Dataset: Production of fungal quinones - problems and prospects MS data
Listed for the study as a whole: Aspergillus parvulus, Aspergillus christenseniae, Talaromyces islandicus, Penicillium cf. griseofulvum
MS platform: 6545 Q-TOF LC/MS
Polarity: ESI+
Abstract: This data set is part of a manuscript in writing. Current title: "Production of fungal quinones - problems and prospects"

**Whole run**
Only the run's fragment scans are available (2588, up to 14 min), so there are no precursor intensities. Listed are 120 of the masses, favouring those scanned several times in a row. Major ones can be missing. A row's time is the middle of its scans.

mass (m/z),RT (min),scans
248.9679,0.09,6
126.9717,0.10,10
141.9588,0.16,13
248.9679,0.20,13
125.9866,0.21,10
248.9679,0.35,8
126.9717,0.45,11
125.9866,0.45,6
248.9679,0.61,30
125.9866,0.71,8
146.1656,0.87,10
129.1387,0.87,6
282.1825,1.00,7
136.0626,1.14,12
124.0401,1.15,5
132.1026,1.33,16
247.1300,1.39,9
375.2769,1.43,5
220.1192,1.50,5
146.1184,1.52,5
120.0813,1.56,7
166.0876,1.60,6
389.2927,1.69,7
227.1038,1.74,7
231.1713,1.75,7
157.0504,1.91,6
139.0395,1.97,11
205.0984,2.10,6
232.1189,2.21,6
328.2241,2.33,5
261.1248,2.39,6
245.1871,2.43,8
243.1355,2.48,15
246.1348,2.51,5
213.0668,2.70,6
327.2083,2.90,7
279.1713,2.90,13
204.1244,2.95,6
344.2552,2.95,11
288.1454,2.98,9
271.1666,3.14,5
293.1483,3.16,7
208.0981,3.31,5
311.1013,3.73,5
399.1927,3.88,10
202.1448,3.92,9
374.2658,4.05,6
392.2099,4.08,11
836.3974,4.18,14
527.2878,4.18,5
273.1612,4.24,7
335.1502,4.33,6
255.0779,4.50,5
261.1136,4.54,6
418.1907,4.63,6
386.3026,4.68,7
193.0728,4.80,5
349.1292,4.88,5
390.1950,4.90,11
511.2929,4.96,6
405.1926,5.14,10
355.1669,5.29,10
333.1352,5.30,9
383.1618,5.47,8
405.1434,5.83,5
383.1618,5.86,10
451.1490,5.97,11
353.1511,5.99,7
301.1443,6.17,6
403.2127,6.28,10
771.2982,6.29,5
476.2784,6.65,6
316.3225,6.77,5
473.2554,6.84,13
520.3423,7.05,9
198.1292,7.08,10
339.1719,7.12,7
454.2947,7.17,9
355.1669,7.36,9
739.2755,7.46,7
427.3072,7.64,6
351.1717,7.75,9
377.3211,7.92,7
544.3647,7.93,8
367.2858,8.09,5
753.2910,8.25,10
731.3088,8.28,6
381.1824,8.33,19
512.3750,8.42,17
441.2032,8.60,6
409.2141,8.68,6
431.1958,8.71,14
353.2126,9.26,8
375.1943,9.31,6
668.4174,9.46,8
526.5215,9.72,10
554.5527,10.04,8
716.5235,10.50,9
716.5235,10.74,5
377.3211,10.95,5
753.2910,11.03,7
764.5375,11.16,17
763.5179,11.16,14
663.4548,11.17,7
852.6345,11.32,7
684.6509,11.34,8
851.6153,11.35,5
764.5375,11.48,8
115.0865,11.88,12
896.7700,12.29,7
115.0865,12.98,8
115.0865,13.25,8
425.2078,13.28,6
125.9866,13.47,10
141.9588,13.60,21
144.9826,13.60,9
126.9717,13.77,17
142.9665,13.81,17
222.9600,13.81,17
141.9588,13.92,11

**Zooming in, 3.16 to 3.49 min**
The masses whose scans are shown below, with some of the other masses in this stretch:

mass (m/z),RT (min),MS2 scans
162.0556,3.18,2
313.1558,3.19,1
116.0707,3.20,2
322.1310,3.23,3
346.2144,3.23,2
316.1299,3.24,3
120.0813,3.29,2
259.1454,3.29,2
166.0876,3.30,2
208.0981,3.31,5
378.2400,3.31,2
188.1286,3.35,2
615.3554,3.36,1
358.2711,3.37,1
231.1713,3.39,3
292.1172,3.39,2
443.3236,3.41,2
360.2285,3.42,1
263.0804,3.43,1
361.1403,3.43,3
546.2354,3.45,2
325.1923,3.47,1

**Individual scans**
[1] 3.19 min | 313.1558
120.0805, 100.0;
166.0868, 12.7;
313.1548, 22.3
Likely Phe-Phe, NC(Cc1ccccc1)C(=O)NC(Cc1ccccc1)C(=O)O or a close isomer (C18H20N2O3, [M+H]+). Estimated probability 0.87. Likely class: Carboxylic acids and derivatives.
Assigned peaks: 313.1548 precursor; 120.0805 C8H10N+

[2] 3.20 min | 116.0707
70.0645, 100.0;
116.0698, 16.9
Composition C5H10NO2+; not identified further. Estimated probability 1.00. Likely class: Carboxylic acids and derivatives.
Assigned peaks: 116.0698 precursor; 70.0645 C4H8N+
Ranked candidates for C5H9NO2 [M+H]+: Proline, O=C(O)C1CCCN1 14%; other 86%

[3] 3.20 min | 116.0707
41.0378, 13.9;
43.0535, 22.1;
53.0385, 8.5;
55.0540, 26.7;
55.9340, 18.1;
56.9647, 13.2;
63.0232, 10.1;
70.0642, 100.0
[M+H]+ of C5H9NO2, probably Proline, O=C(O)C1CCCN1. Estimated probability 0.82.
Assigned peaks: 70.0642 C4H8N+ pyrrolinium (proline/pyrrolidine immonium); 63.0232 C5H3+; 55.0540 C4H7+; 53.0385 C4H5+; 43.0535 C3H7+; 41.0378 C3H5+
Ranked candidates for C5H9NO2 [M+H]+: Proline, O=C(O)C1CCCN1 82%; other 18%

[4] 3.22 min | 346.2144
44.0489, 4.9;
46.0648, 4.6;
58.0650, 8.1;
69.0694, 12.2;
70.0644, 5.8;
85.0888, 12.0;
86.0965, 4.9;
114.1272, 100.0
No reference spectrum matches. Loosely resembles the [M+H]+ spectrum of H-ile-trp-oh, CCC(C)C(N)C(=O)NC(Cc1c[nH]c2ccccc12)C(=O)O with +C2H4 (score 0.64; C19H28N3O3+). Ranked ion formulas (unconfirmed): C19H28N3O3+ 0.82. The first would be C19H27N3O3 as [M+H]+. Assuming C19H28N3O3+: assigned product ions: 114.1272 C7H16N+, 86.0965 C5H12N+, 70.0644 C4H8N+, 69.0694 C5H9+, 58.0650 C3H8N+, 46.0648 C2H8N+, 44.0489 C2H6N+.

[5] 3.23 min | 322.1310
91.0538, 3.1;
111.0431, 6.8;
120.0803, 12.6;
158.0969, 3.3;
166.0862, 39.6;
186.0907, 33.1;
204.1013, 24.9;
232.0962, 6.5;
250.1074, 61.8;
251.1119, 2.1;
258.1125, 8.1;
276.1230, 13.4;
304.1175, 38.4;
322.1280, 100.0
Ion C16H20NO6+, likely [M+H]+ of C16H19NO6; structure open. Estimated probability 0.91. Likely class: Carboxylic acids and derivatives.
Assigned peaks: 322.1280 precursor; 304.1175 C16H18NO5+; 276.1230 C15H18NO4+; 258.1125 C15H16NO3+; 250.1074 C13H16NO4+; 232.0962 C13H14NO3+; 204.1013 C12H14NO2+; 186.0907 C12H12NO+; 166.0862 C9H12NO2+; 158.0969 C11H12N+; 120.0803 C8H10N+; 111.0431 C6H7O2+; 91.0538 C7H7+

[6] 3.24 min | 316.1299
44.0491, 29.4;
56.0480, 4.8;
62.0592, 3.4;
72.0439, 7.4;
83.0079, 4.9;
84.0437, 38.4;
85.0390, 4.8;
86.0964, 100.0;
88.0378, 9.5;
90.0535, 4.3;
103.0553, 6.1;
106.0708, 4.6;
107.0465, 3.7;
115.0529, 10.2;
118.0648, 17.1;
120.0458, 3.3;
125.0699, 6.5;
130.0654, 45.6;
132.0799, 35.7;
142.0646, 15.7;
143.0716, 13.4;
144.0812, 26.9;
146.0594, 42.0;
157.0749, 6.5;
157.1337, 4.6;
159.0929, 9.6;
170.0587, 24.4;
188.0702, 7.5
Ion formula probably C16H18N3O4+. Estimated probability 0.55. Likely class: Carboxylic acids and derivatives.
Assigned peaks: 188.0702 C11H10NO2+; 170.0587 C11H8NO+; 157.0749 C10H9N2+; 146.0594 C9H8NO+; 144.0812 C10H10N+; 143.0716 C10H9N+•; 142.0646 C10H8N+; 132.0799 C9H10N+; 130.0654 C9H8N+; 125.0699 C6H9N2O+; 118.0648 C8H8N+; 86.0964 C5H12N+; 85.0390 C3H5N2O+; 84.0437 C4H6NO+; 72.0439 C3H6NO+; 44.0491 C2H6N+

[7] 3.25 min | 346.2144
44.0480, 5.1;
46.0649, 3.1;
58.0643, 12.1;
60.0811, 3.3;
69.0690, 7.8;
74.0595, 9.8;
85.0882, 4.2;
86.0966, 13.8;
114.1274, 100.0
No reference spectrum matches. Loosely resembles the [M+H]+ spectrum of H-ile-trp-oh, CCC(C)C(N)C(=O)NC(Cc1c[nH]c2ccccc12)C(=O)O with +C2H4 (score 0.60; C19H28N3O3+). Ranked ion formulas (unconfirmed): C19H28N3O3+ 0.58. The first would be C19H27N3O3 as [M+H]+. Assuming C19H28N3O3+: peaks explained: 114.1274 C7H16N+, 86.0966 C5H12N+, 74.0595 C3H8NO+, 69.0690 C5H9+, 58.0643 C3H8N+.

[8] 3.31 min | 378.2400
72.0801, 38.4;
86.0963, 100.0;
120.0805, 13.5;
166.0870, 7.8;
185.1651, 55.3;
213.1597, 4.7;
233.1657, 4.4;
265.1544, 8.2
Ion C20H32N3O4+, likely [M+H]+ of C20H31N3O4; structure open. Estimated probability 0.99. Likely class: Polypeptides.
Assigned peaks: 265.1544 C14H21N2O3+; 213.1597 C11H21N2O2+; 185.1651 C10H21N2O+; 120.0805 C8H10N+; 86.0963 C5H12N+; 72.0801 C4H10N+
Ranked candidates for C20H31N3O4 [M+H]+: Val-Leu-Phe, CC(C)CC(NC(=O)C(N)C(C)C)C(=O)NC(Cc1ccccc1)C(=O)O 19%; Val-Ile-Phe, CCC(C)C(NC(=O)C(N)C(C)C)C(=O)NC(Cc1ccccc1)C(=O)O 8%; other 73%

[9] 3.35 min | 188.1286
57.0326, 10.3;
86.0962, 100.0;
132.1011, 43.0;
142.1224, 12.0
Ion C9H18NO3+, likely [M+H]+ of C9H17NO3; structure open. Estimated probability 0.98. Likely class: Carboxylic acids and derivatives.
Assigned peaks: 142.1224 C8H16NO+; 132.1011 C6H14NO2+; 86.0962 C5H12N+; 57.0326 C3H5O+
Ranked candidates for C9H17NO3 [M+H]+: 4-methyl-2-(propanoylamino)pentanoic acid, CCC(=O)NC(CC(C)C)C(=O)O 22%; other 78%

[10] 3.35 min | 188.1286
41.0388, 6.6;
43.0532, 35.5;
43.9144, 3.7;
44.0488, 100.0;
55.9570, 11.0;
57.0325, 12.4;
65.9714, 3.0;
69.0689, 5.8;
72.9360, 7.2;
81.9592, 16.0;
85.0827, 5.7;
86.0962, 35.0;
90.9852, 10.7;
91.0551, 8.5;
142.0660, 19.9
Ion C9H18NO3+, likely [M+H]+ of C9H17NO3; structure open. Estimated probability 0.85. Likely class: Carboxylic acids and derivatives.
Assigned peaks: 86.0962 C5H12N+; 69.0689 C5H9+; 57.0325 C3H5O+; 44.0488 C2H6N+; 43.0532 C3H7+; 41.0388 C3H5+

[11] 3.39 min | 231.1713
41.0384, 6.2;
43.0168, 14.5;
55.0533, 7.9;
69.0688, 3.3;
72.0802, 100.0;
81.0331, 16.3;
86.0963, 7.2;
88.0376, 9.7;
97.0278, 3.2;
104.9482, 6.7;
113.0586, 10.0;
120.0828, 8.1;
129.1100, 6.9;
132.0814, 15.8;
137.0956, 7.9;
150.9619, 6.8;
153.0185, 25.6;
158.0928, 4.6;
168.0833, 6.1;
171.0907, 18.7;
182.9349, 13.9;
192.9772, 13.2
Ion C11H23N2O3+, likely [M+H]+ of C11H22N2O3; structure open. Estimated probability 0.85. Likely class: Carboxylic acids and derivatives.
Assigned peaks: 137.0956 C9H13O+; 132.0814 C9H10N+; 113.0586 C6H9O2+; 86.0963 C5H12N+; 81.0331 C5H5O+; 72.0802 C4H10N+; 55.0533 C4H7+; 43.0168 C2H3O+; 41.0384 C3H5+
Ranked candidates for C11H22N2O3 [M+H]+: Valylleucine, CC(C)CC(NC(=O)C(N)C(C)C)C(=O)O 11%; ValylIsoleucine, CCC(C)C(NC(=O)C(N)C(C)C)C(=O)O 7%; other 82%

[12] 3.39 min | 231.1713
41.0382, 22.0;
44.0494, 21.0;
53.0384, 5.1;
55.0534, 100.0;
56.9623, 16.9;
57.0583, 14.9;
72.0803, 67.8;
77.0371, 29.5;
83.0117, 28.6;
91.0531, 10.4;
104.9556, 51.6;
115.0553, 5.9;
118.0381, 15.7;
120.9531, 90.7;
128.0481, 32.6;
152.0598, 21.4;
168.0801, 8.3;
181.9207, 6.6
Ion C11H23N2O3+, likely [M+H]+ of C11H22N2O3; structure open.

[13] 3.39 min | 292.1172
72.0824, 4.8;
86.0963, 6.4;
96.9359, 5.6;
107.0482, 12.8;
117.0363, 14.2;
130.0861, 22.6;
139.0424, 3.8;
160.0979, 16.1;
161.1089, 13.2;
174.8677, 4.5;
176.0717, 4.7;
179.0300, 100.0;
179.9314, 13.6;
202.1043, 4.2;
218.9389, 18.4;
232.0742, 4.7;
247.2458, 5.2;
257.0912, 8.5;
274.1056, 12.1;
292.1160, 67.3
Ion C13H19NNaO5+, likely [M+Na]+ of C13H19NO5; structure open. Estimated probability 0.86. Likely class: Carboxylic acids and derivatives. This ion alone may not settle the call.
Assigned peaks: 292.1160 precursor; 274.1056 C13H17NNaO4+; 179.0300 C7H8NaO4+; 130.0861 C6H12NO2+; 107.0482 C7H7O+; 86.0963 C5H12N+

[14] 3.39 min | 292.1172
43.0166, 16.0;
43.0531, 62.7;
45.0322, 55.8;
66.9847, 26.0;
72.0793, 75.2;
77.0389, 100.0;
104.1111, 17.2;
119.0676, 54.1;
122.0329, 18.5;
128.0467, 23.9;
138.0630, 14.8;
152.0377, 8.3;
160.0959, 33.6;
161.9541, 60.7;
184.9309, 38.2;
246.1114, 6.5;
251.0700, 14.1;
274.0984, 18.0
Composition C13H19NNaO5+; not identified further. This ion alone may not settle the call.

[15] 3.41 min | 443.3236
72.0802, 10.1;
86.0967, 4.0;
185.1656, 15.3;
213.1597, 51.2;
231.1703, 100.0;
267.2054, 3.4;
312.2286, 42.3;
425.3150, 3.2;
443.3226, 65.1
Ion C22H43N4O5+, likely [M+H]+ of C22H42N4O5; structure open. Estimated probability 0.90. Likely class: Polypeptides.
Assigned peaks: 443.3226 precursor; 231.1703 C11H23N2O3+; 213.1597 C11H21N2O2+; 72.0802 C4H10N+
Ranked candidates for C22H42N4O5 [M+H]+: CC(C)CC(NC(=O)C(NC(=O)C(CC(C)C)NC(=O)C(N)C(C)C)C(C)C)C(=O)O 11%; other 89%

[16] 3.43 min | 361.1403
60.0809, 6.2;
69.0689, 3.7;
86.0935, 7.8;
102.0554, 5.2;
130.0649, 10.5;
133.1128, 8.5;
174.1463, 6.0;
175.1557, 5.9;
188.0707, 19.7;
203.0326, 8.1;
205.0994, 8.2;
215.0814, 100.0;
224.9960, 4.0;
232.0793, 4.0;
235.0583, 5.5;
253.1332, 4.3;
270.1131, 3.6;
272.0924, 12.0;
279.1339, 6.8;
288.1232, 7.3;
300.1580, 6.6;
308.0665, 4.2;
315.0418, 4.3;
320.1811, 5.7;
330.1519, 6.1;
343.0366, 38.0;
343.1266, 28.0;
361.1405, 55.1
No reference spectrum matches. No confident formula. Neutral losses: H2O to 343.1266, C6H10O4 to 215.0814. Low-mass fragments fit 130.0649 C9H8N+, 102.0554 C4H8NO2+, 60.0809 C3H10N+.

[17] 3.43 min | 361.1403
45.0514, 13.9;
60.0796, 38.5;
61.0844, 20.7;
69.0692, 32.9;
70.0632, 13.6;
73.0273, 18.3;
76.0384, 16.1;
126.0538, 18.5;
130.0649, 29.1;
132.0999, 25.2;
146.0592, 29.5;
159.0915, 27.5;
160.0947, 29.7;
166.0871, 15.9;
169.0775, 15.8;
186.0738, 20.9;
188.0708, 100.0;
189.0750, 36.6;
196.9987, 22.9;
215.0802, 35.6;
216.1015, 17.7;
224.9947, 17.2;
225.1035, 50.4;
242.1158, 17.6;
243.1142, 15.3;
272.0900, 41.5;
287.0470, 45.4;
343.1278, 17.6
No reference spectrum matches. No confident formula. Neutral losses: H2O to 343.1278, C6H10O4 to 215.0802. Low-mass fragments fit 159.0915 C10H11N2+, 130.0649 C9H8N+, 76.0384 C2H6NO2+, 73.0273 C3H5O2+, 69.0692 C5H9+. Often a marker: 159.0915 (tryptophan immonium), 130.0649 (indole methylene); isomers are possible.

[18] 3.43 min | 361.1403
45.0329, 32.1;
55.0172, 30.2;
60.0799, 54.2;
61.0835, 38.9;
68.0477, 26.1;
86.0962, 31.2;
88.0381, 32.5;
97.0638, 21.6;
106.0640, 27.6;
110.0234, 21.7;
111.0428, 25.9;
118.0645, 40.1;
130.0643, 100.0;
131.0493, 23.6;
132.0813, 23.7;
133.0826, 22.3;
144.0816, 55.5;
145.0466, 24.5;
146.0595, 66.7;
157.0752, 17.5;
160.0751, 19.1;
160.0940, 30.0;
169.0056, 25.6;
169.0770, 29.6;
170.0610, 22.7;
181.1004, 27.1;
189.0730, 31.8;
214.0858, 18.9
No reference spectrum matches. No confident formula. Low-mass fragments fit 157.0752 C10H9N2+, 130.0643 C9H8N+, 118.0645 C8H8N+, 110.0234 C5H4NO2+, 106.0640 C7H8N+, 86.0962 C5H12N+, 60.0799 C3H10N+, 55.0172 C3H3O+, 45.0329 C2H5O+. Often a marker: 130.0643 (indole methylene), 86.0962 (leucine or isoleucine immonium); isomers are possible.

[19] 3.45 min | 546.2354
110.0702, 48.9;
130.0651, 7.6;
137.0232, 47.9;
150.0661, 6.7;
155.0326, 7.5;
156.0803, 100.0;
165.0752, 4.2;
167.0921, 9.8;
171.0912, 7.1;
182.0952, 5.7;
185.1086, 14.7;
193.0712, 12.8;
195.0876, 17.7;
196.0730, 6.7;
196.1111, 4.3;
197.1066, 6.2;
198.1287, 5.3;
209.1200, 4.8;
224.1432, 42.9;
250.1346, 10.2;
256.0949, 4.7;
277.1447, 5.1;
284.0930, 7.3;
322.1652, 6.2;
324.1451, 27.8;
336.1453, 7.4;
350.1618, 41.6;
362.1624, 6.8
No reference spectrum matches. No confident formula. Low-mass fragments fit 171.0912 C11H11N2+, 156.0803 C11H10N+, 130.0651 C9H8N+, 110.0702 C5H8N3+. Often a marker: 110.0702 (histidine immonium); isomers are possible.

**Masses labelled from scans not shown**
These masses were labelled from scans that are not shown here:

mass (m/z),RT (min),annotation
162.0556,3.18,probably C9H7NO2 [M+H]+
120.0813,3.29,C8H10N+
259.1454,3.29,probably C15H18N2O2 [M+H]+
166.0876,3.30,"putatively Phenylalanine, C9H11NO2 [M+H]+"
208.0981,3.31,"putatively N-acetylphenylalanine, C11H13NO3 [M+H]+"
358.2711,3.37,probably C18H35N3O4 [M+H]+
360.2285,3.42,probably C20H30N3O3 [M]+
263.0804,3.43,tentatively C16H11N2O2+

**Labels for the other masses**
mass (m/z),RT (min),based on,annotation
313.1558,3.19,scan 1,"likely Phe-Phe or an isomer, C18H20N2O3 [M+H]+"
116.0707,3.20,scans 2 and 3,"likely Proline, C5H9NO2 [M+H]+"
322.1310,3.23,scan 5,probably C16H19NO6 [M+H]+
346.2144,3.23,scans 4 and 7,unassigned
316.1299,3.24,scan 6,tentatively C16H18N3O4+
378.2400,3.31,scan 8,probably C20H31N3O4 [M+H]+
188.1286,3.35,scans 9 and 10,probably C9H17NO3 [M+H]+
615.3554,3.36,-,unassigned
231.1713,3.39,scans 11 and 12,probably C11H22N2O3 [M+H]+
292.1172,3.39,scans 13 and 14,probably C13H19NO5 [M+Na]+
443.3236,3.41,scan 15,probably C22H42N4O5 [M+H]+
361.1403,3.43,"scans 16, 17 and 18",unassigned
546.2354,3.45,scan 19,unassigned
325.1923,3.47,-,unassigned